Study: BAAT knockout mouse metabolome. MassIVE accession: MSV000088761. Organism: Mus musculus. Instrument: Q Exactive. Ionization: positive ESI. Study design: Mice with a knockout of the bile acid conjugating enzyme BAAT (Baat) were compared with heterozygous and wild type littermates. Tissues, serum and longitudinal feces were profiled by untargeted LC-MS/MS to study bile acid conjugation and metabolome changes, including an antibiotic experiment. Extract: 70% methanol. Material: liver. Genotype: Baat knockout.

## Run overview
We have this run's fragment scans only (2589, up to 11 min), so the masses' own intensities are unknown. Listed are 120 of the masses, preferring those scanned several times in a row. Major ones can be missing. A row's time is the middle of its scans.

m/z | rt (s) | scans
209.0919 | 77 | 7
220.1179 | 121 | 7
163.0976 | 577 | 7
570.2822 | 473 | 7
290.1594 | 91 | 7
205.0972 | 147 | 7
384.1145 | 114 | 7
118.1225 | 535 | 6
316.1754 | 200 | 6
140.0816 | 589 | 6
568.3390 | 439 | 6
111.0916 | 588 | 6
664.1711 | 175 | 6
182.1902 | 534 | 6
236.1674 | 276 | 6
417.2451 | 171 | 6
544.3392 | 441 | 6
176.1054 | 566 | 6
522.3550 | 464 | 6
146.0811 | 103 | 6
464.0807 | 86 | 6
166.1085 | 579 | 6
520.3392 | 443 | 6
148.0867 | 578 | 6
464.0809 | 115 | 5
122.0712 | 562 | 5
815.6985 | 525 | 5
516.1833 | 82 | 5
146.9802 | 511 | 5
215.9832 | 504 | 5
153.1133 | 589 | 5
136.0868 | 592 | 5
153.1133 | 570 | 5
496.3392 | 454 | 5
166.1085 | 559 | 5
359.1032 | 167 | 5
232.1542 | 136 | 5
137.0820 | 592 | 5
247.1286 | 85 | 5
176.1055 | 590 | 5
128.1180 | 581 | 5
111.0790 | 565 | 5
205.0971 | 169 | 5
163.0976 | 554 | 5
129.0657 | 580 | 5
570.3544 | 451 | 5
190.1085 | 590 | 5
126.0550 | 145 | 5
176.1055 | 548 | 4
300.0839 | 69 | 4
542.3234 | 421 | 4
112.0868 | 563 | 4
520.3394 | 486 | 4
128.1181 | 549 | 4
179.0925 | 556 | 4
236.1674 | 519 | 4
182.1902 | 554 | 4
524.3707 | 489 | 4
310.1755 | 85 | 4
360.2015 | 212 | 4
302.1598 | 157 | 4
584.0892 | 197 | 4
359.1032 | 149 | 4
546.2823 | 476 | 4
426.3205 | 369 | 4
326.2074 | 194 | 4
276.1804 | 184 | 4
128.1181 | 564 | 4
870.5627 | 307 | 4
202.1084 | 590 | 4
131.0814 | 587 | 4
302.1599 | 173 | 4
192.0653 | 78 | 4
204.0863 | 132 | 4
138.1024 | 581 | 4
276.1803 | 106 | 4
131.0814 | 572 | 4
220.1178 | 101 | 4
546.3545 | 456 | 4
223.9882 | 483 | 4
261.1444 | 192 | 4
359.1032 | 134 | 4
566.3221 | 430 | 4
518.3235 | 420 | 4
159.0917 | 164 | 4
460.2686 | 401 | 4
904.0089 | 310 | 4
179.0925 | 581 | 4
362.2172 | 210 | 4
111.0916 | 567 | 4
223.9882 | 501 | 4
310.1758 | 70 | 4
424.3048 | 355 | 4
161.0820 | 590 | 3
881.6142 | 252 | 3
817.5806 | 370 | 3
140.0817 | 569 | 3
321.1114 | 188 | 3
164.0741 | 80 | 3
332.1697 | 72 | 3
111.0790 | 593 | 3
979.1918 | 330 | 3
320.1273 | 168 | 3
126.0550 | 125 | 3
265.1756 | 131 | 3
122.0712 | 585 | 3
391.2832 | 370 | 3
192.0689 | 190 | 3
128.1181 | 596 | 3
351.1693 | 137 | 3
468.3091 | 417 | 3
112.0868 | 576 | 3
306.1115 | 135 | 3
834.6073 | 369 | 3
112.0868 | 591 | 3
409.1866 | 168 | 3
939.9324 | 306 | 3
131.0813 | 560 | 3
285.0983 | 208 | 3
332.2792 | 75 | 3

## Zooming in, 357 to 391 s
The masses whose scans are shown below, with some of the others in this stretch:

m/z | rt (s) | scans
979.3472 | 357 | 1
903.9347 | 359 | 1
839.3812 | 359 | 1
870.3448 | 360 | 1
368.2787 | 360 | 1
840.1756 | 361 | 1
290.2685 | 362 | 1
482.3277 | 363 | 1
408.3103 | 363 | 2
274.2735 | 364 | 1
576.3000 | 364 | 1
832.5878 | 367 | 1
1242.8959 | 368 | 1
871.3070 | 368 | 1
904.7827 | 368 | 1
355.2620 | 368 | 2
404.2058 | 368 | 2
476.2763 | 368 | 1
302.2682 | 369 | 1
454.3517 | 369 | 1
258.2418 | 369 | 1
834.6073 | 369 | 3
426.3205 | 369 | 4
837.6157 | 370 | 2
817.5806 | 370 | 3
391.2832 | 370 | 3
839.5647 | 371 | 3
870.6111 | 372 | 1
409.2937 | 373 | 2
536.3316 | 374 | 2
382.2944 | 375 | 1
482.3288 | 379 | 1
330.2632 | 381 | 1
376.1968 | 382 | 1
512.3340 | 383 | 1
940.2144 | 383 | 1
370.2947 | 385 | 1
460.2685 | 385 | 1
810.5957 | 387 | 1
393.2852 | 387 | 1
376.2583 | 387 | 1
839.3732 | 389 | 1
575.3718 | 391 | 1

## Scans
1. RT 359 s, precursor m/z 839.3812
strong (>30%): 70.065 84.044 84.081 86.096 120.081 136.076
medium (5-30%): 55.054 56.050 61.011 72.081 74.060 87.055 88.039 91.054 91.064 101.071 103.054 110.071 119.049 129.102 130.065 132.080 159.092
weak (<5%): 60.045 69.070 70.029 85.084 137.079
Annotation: Low-mass fragments fit 159.092 C10H11N2+, 136.076 C8H10NO+, 132.080 C9H10N+, 130.065 C9H8N+, 129.102 C6H13N2O+, 120.081 C8H10N+, 110.071 C5H8N3+, 103.054 C8H7+, 101.071 C4H9N2O+, 91.054 C7H7+, 88.039 C3H6NO2+, 87.055 C3H7N2O+, 86.096 C5H12N+, 84.081 C5H10N+, 84.044 C4H6NO+, 74.060 C3H8NO+, 72.081 C4H10N+, 70.065 C4H8N+, 56.050 C3H6N+, 55.054 C4H7+. Possible markers: 136.076 (tyrosine immonium), 120.081 (phenylalanine immonium), 110.071 (histidine immonium).

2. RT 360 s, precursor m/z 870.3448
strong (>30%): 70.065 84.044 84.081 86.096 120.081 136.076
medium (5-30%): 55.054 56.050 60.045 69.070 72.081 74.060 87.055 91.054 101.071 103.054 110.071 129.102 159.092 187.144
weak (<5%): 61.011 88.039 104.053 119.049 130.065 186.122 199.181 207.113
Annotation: Low-mass fragments fit 159.092 C10H11N2+, 136.076 C8H10NO+, 129.102 C6H13N2O+, 120.081 C8H10N+, 110.071 C5H8N3+, 103.054 C8H7+, 101.071 C4H9N2O+, 91.054 C7H7+, 87.055 C3H7N2O+, 86.096 C5H12N+, 84.081 C5H10N+, 84.044 C4H6NO+, 74.060 C3H8NO+, 72.081 C4H10N+, 70.065 C4H8N+, 69.070 C5H9+, 60.045 C2H6NO+, 56.050 C3H6N+, 55.054 C4H7+. Possible markers: 136.076 (tyrosine immonium), 120.081 (phenylalanine immonium), 110.071 (histidine immonium).

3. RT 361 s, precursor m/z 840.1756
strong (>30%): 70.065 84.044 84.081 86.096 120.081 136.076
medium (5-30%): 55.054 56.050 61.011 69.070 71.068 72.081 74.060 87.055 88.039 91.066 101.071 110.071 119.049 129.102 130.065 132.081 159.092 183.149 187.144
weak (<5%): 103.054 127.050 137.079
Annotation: Low-mass fragments fit 159.092 C10H11N2+, 136.076 C8H10NO+, 132.081 C9H10N+, 130.065 C9H8N+, 129.102 C6H13N2O+, 120.081 C8H10N+, 110.071 C5H8N3+, 101.071 C4H9N2O+, 88.039 C3H6NO2+, 87.055 C3H7N2O+, 86.096 C5H12N+, 84.081 C5H10N+, 84.044 C4H6NO+, 74.060 C3H8NO+, 72.081 C4H10N+, 70.065 C4H8N+, 69.070 C5H9+, 56.050 C3H6N+, 55.054 C4H7+. Possible markers: 136.076 (tyrosine immonium), 120.081 (phenylalanine immonium), 110.071 (histidine immonium).

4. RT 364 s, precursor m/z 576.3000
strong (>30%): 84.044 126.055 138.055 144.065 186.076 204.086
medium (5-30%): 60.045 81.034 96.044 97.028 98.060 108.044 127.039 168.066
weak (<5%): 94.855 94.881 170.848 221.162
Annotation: Tentative composition C27H46NO12+.
Peak assignments:
204.086 C8H14NO5+
186.076 C8H12NO4+
168.066 C8H10NO3+
144.065 C6H10NO3+
138.055 C7H8NO2+
127.039 C6H7O3+
126.055 C6H8NO2+
108.044 C6H6NO+
98.060 C5H8NO+
97.028 C5H5O2+
96.044 C5H6NO+
84.044 C4H6NO+
81.034 C5H5O+
60.045 C2H6NO+

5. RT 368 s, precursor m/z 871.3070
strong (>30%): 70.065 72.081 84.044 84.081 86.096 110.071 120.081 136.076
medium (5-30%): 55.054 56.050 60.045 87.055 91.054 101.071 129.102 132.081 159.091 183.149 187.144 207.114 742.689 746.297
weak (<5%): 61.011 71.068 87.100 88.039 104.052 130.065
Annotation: Low-mass fragments fit 159.091 C10H11N2+, 136.076 C8H10NO+, 132.081 C9H10N+, 129.102 C6H13N2O+, 120.081 C8H10N+, 110.071 C5H8N3+, 101.071 C4H9N2O+, 91.054 C7H7+, 87.055 C3H7N2O+, 86.096 C5H12N+, 84.081 C5H10N+, 84.044 C4H6NO+, 72.081 C4H10N+, 70.065 C4H8N+, 60.045 C2H6NO+, 56.050 C3H6N+, 55.054 C4H7+. Possible markers: 159.091 (tryptophan immonium), 136.076 (tyrosine immonium), 120.081 (phenylalanine immonium).

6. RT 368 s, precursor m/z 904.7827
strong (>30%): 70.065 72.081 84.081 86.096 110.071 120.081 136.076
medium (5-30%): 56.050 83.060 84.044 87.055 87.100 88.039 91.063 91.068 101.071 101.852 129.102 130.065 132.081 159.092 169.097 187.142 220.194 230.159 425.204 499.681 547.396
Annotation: Low-mass fragments fit 169.097 C8H13N2O2+, 159.092 C10H11N2+, 136.076 C8H10NO+, 132.081 C9H10N+, 130.065 C9H8N+, 129.102 C6H13N2O+, 120.081 C8H10N+, 110.071 C5H8N3+, 101.071 C4H9N2O+, 88.039 C3H6NO2+, 87.055 C3H7N2O+, 86.096 C5H12N+, 84.081 C5H10N+, 84.044 C4H6NO+, 83.060 C4H7N2+, 72.081 C4H10N+, 70.065 C4H8N+, 56.050 C3H6N+. Possible markers: 159.092 (tryptophan immonium), 136.076 (tyrosine immonium), 120.081 (phenylalanine immonium).

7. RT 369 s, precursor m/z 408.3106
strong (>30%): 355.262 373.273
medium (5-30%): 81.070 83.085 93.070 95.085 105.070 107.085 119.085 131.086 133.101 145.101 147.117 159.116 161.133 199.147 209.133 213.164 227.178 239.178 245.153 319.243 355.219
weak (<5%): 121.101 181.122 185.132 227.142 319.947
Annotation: Composition C24H42NO4+; not identified further.
Structure candidates for C24H38O4 [M+NH4]+, most likely first:
Apocholic acid, CC(CCC(=O)O)C1CCC2=C3CCC4CC(O)CCC4(C)C3CC(O)C21C (37%)
7alpha-hydroxy-3-oxo-5beta-cholan-24-oate, CC(CCC(=O)O)C1CCC2C3C(O)CC4CC(=O)CCC4(C)C3CCC12C (7%)
something else (56%)
Peak assignments:
373.273 C24H37O3+
355.262 C24H35O2+
319.243 C24H31+
213.164 C16H21+
209.133 C16H17+
199.147 C15H19+
185.132 C14H17+
161.133 C12H17+
159.116 C12H15+
147.117 C11H15+
145.101 C11H13+
133.101 C10H13+
131.086 C10H11+
119.085 C9H11+
107.085 C8H11+
105.070 C8H9+
95.085 C7H11+
93.070 C7H9+
83.085 C6H11+
81.070 C6H9+

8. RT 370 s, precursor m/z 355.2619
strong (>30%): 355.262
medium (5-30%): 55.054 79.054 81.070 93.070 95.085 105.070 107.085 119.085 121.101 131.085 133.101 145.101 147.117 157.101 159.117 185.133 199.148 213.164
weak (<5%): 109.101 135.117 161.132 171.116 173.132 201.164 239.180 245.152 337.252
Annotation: Composition C24H35O2+; not identified further. May be an in-source fragment.
Peak assignments:
355.262 precursor
337.252 C24H33O+
239.180 C18H23+
213.164 C16H21+
201.164 C15H21+
199.148 C15H19+
185.133 C14H17+
173.132 C13H17+
171.116 C13H15+
161.132 C12H17+
159.117 C12H15+
157.101 C12H13+
147.117 C11H15+
145.101 C11H13+
135.117 C10H15+
133.101 C10H13+
131.085 C10H11+
121.101 C9H13+
119.085 C9H11+
109.101 C8H13+
107.085 C8H11+
105.070 C8H9+
95.085 C7H11+
93.070 C7H9+
81.070 C6H9+
79.054 C6H7+
55.054 C4H7+

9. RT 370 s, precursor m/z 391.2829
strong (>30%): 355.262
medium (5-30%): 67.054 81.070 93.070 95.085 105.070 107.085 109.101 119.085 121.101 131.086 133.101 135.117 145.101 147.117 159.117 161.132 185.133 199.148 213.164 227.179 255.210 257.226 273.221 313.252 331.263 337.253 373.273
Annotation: Composition C24H39O4+; not identified further.
Peak assignments:
373.273 C24H37O3+
355.262 C24H35O2+
337.253 C24H33O+
331.263 C22H35O2+
313.252 C22H33O+
273.221 C19H29O+
257.226 C19H29+
255.210 C19H27+
227.179 C17H23+
213.164 C16H21+
199.148 C15H19+
185.133 C14H17+
161.132 C12H17+
159.117 C12H15+
147.117 C11H15+
145.101 C11H13+
135.117 C10H15+
133.101 C10H13+
131.086 C10H11+
121.101 C9H13+
119.085 C9H11+
109.101 C8H13+
107.085 C8H11+
105.070 C8H9+
95.085 C7H11+
93.070 C7H9+
81.070 C6H9+
67.054 C5H7+

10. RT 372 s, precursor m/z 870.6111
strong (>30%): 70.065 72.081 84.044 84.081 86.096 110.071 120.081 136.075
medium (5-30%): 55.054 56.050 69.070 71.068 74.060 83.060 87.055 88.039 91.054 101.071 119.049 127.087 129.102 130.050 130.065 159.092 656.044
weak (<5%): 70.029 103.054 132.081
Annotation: Low-mass fragments fit 159.092 C10H11N2+, 136.075 C8H10NO+, 130.065 C9H8N+, 130.050 C5H8NO3+, 129.102 C6H13N2O+, 127.087 C6H11N2O+, 120.081 C8H10N+, 110.071 C5H8N3+, 101.071 C4H9N2O+, 91.054 C7H7+, 88.039 C3H6NO2+, 87.055 C3H7N2O+, 86.096 C5H12N+, 84.081 C5H10N+, 84.044 C4H6NO+, 83.060 C4H7N2+, 74.060 C3H8NO+, 72.081 C4H10N+, 70.065 C4H8N+, 69.070 C5H9+, 56.050 C3H6N+, 55.054 C4H7+. Possible markers: 136.075 (tyrosine immonium), 120.081 (phenylalanine immonium), 110.071 (histidine immonium).

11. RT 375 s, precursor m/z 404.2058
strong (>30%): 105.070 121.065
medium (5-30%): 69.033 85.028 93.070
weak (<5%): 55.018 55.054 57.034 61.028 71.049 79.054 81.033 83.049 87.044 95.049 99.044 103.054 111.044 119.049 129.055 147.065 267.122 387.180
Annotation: C22H30NO6+; most likely C22H26O6 as [M+NH4]+. No structure assigned.
Structure candidates for C22H26O6 [M+NH4]+, most likely first:
Cc1ccc(C2OC3COC(c4ccc(C)cc4)OC3C(C(O)CO)O2)cc1 (47%)
Cc1ccc(C2OCC(C(O)C(O)C3COC(c4ccc(C)cc4)O3)O2)cc1 (9%)
Cc1ccccc1C1OC2COC(c3ccccc3C)OC2C(C(O)CO)O1 (4%)
Cc1ccc(C2OCC(C3OC(c4ccc(C)cc4)OC3C(O)CO)O2)cc1 (3%)
something else (37%)
Peak assignments:
147.065 C6H11O4+
129.055 C6H9O3+
121.065 C8H9O+
111.044 C6H7O2+
105.070 C8H9+
93.070 C7H9+
85.028 C4H5O2+
83.049 C5H7O+
69.033 C4H5O+

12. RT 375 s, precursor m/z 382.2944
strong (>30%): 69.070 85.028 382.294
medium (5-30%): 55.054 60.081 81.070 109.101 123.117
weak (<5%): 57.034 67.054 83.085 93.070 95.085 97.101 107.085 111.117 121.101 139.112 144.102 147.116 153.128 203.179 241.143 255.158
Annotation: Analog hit: CAR 18:2 | [M+H]+ | delta -42.0470 | -C3H6. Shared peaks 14, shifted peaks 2. Ion C22H40NO4+, neutral C22H39NO4. Reads as C3H6 fewer (shorter chain). Treat the relationship as a lead only.
Peak assignments:
382.294 precursor
203.179 C15H23+
147.116 C11H15+
144.102 C7H14NO2+
123.117 C9H15+
121.101 C9H13+
111.117 C8H15+
109.101 C8H13+
97.101 C7H13+
95.085 C7H11+
85.028 C4H5O2+
83.085 C6H11+
81.070 C6H9+
69.070 C5H9+
67.054 C5H7+
60.081 C3H10N+
57.034 C3H5O+
55.054 C4H7+

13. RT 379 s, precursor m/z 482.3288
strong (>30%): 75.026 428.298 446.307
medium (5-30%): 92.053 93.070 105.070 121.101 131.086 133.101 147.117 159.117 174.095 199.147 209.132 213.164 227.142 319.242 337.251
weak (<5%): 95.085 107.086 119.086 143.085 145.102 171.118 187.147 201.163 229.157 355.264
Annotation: C27H48NO4S+; most likely C27H47NO4S as [M+H]+. No structure assigned. Likely class: Steroids and steroid derivatives.
Structure candidates for C27H47NO4S [M+H]+, most likely first:
CSCCNC(=O)CCC(C)C1CCC2C3C(O)CC4CC(O)CCC4(C)C3CC(O)C12C (45%)
CSCCNC(=O)CCC(C)C1CCC2C3C(O)C(O)C4CC(O)CCC4(C)C3CCC12C (14%)
CSCCNC(=O)CCC(C)C1C(O)CC2C3C(O)CC4CC(O)CCC4(C)C3CCC21C (in silico) (3%)
something else (38%)
Peak assignments:
446.307 C27H44NO2S+
428.298 C27H42NOS+
319.242 C24H31+
213.164 C16H21+
209.132 C16H17+
201.163 C15H21+
199.147 C15H19+
187.147 C14H19+
174.095 C8H16NOS+
171.118 C13H15+
159.117 C12H15+
147.117 C11H15+
145.102 C11H13+
143.085 C11H11+
133.101 C10H13+
131.086 C10H11+
121.101 C9H13+
119.086 C9H11+
107.086 C8H11+
105.070 C8H9+
95.085 C7H11+
93.070 C7H9+
92.053 C3H10NS+
75.026 C3H7S+

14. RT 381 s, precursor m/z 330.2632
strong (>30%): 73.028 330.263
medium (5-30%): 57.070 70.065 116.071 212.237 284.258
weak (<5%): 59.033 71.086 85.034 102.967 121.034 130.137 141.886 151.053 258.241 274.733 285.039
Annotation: Composition C18H36NO4+; not identified further.
Peak assignments:
330.263 precursor
284.258 C17H34NO2+
212.237 C14H30N+
116.071 C5H10NO2+
73.028 C3H5O2+
71.086 C5H11+
70.065 C4H8N+
57.070 C4H9+

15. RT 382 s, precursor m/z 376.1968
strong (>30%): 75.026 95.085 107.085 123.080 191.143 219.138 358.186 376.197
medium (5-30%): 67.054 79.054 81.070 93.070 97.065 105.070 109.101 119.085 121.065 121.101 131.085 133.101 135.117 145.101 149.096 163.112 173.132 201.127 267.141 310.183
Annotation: Losses from the precursor: H2O to 358.186. Low-mass fragments fit 173.132 C13H17+, 163.112 C11H15O+, 149.096 C10H13O+, 145.101 C11H13+, 135.117 C10H15+, 133.101 C10H13+, 131.085 C10H11+, 123.080 C8H11O+, 121.101 C9H13+, 121.065 C8H9O+, 119.085 C9H11+, 109.101 C8H13+, 107.085 C8H11+, 105.070 C8H9+, 97.065 C6H9O+, 95.085 C7H11+, 93.070 C7H9+, 81.070 C6H9+, 79.054 C6H7+, 67.054 C5H7+. Formula candidates: C18H34NO3S2+, score 0.16.

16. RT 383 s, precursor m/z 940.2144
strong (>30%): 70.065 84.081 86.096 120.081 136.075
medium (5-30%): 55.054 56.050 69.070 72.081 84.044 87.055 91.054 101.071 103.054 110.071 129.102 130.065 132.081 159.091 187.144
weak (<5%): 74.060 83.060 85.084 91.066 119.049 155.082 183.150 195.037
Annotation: Low-mass fragments fit 159.091 C10H11N2+, 136.075 C8H10NO+, 132.081 C9H10N+, 130.065 C9H8N+, 129.102 C6H13N2O+, 120.081 C8H10N+, 110.071 C5H8N3+, 103.054 C8H7+, 101.071 C4H9N2O+, 91.054 C7H7+, 87.055 C3H7N2O+, 86.096 C5H12N+, 84.081 C5H10N+, 84.044 C4H6NO+, 72.081 C4H10N+, 70.065 C4H8N+, 69.070 C5H9+, 56.050 C3H6N+, 55.054 C4H7+. Possible markers: 136.075 (tyrosine immonium), 120.081 (phenylalanine immonium), 110.071 (histidine immonium).

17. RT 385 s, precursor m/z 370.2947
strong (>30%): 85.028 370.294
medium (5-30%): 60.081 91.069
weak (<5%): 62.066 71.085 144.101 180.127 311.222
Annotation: [M+H]+ of CAR 14:1, C21H39NO4 (rule-based lipid annotation).
Peak assignments:
370.294 precursor
311.222 C18H31O4+
85.028 C4H5O2+
60.081 C3H10N+

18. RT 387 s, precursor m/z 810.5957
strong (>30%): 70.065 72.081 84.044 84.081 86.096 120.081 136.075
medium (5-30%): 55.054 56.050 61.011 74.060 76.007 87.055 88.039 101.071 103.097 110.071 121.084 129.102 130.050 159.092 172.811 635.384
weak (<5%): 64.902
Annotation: Low-mass fragments fit 159.092 C10H11N2+, 130.050 C5H8NO3+, 129.102 C6H13N2O+, 120.081 C8H10N+, 110.071 C5H8N3+, 101.071 C4H9N2O+, 88.039 C3H6NO2+, 87.055 C3H7N2O+, 86.096 C5H12N+, 84.081 C5H10N+, 84.044 C4H6NO+, 74.060 C3H8NO+, 72.081 C4H10N+, 70.065 C4H8N+, 56.050 C3H6N+, 55.054 C4H7+. Possible markers: 159.092 (tryptophan immonium), 120.081 (phenylalanine immonium), 110.071 (histidine immonium).

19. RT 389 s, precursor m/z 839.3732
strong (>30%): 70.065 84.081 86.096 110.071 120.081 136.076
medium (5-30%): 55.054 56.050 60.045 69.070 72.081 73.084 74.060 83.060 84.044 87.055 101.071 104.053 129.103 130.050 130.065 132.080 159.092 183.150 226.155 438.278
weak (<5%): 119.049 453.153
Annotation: Low-mass fragments fit 159.092 C10H11N2+, 136.076 C8H10NO+, 132.080 C9H10N+, 130.065 C9H8N+, 130.050 C5H8NO3+, 129.103 C6H13N2O+, 120.081 C8H10N+, 110.071 C5H8N3+, 101.071 C4H9N2O+, 87.055 C3H7N2O+, 86.096 C5H12N+, 84.081 C5H10N+, 84.044 C4H6NO+, 83.060 C4H7N2+, 74.060 C3H8NO+, 72.081 C4H10N+, 70.065 C4H8N+, 69.070 C5H9+, 60.045 C2H6NO+, 56.050 C3H6N+, 55.054 C4H7+. Possible markers: 136.076 (tyrosine immonium), 120.081 (phenylalanine immonium), 110.071 (histidine immonium).

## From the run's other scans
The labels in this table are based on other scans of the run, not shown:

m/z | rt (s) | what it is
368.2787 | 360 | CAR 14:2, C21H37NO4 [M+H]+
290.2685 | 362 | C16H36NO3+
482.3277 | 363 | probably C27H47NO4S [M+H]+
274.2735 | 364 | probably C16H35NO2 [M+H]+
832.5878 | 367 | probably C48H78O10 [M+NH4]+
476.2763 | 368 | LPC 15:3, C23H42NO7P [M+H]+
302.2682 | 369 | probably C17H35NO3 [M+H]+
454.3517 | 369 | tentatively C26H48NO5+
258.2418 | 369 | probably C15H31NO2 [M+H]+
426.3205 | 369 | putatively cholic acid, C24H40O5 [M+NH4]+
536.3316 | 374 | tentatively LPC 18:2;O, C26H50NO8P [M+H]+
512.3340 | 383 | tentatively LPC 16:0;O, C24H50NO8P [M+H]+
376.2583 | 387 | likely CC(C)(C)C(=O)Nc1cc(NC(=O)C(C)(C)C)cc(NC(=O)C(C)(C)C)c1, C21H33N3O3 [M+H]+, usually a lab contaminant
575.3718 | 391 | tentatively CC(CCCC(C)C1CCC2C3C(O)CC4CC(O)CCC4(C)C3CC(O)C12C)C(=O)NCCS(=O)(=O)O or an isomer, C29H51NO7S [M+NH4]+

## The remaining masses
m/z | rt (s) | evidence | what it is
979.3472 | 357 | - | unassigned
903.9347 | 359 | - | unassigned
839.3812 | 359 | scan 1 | unassigned
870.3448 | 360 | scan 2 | unassigned
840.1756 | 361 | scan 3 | unassigned
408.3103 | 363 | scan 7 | C24H42NO4+
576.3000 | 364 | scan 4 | tentatively C27H46NO12+
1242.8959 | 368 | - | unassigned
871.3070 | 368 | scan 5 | unassigned
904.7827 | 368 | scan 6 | unassigned
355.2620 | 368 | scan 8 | C24H35O2+
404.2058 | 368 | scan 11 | probably C22H26O6 [M+NH4]+
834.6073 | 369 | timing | probably [2M+NH4]+ of the molecule that gives 426.3205 (putatively cholic acid)
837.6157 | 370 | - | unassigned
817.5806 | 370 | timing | probably [2M+H]+ of the molecule that gives 426.3205 (putatively cholic acid)
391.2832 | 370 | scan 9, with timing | probably [M+H-H2O]+ of the molecule that gives 426.3205 (putatively cholic acid)
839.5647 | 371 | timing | probably [2M+Na]+ of the molecule that gives 426.3205 (putatively cholic acid)
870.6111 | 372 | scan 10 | unassigned
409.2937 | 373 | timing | probably [M+H]+ of the molecule that gives 426.3205 (putatively cholic acid)
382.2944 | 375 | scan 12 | probably C22H39NO4 [M+H]+
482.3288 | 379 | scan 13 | probably C27H47NO4S [M+H]+
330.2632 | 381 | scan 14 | C18H36NO4+
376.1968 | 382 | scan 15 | unassigned
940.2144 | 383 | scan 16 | unassigned
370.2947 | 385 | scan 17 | CAR 14:1, C21H39NO4 [M+H]+
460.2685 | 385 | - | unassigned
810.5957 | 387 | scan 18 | unassigned
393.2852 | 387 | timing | probably [M+NH4]+ of the molecule that gives 376.2583 (C21H33N3O3), usually a lab contaminant
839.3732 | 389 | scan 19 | unassigned

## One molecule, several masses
- At 369 s, 6 masses probably come from one molecule, putatively cholic acid (C24H40O5): 426.3205 [M+NH4]+, 409.2937 [M+H]+, 391.2832 [M+H-H2O]+, 817.5806 [2M+H]+, 839.5647 [2M+Na]+ and 834.6073 [2M+NH4]+.
- At 387 s, 2 masses probably come from one molecule, likely CC(C)(C)C(=O)Nc1cc(NC(=O)C(C)(C)C)cc(NC(=O)C(C)(C)C)c1 (C21H33N3O3), usually a lab contaminant: 376.2583 [M+H]+ and 393.2852 [M+NH4]+.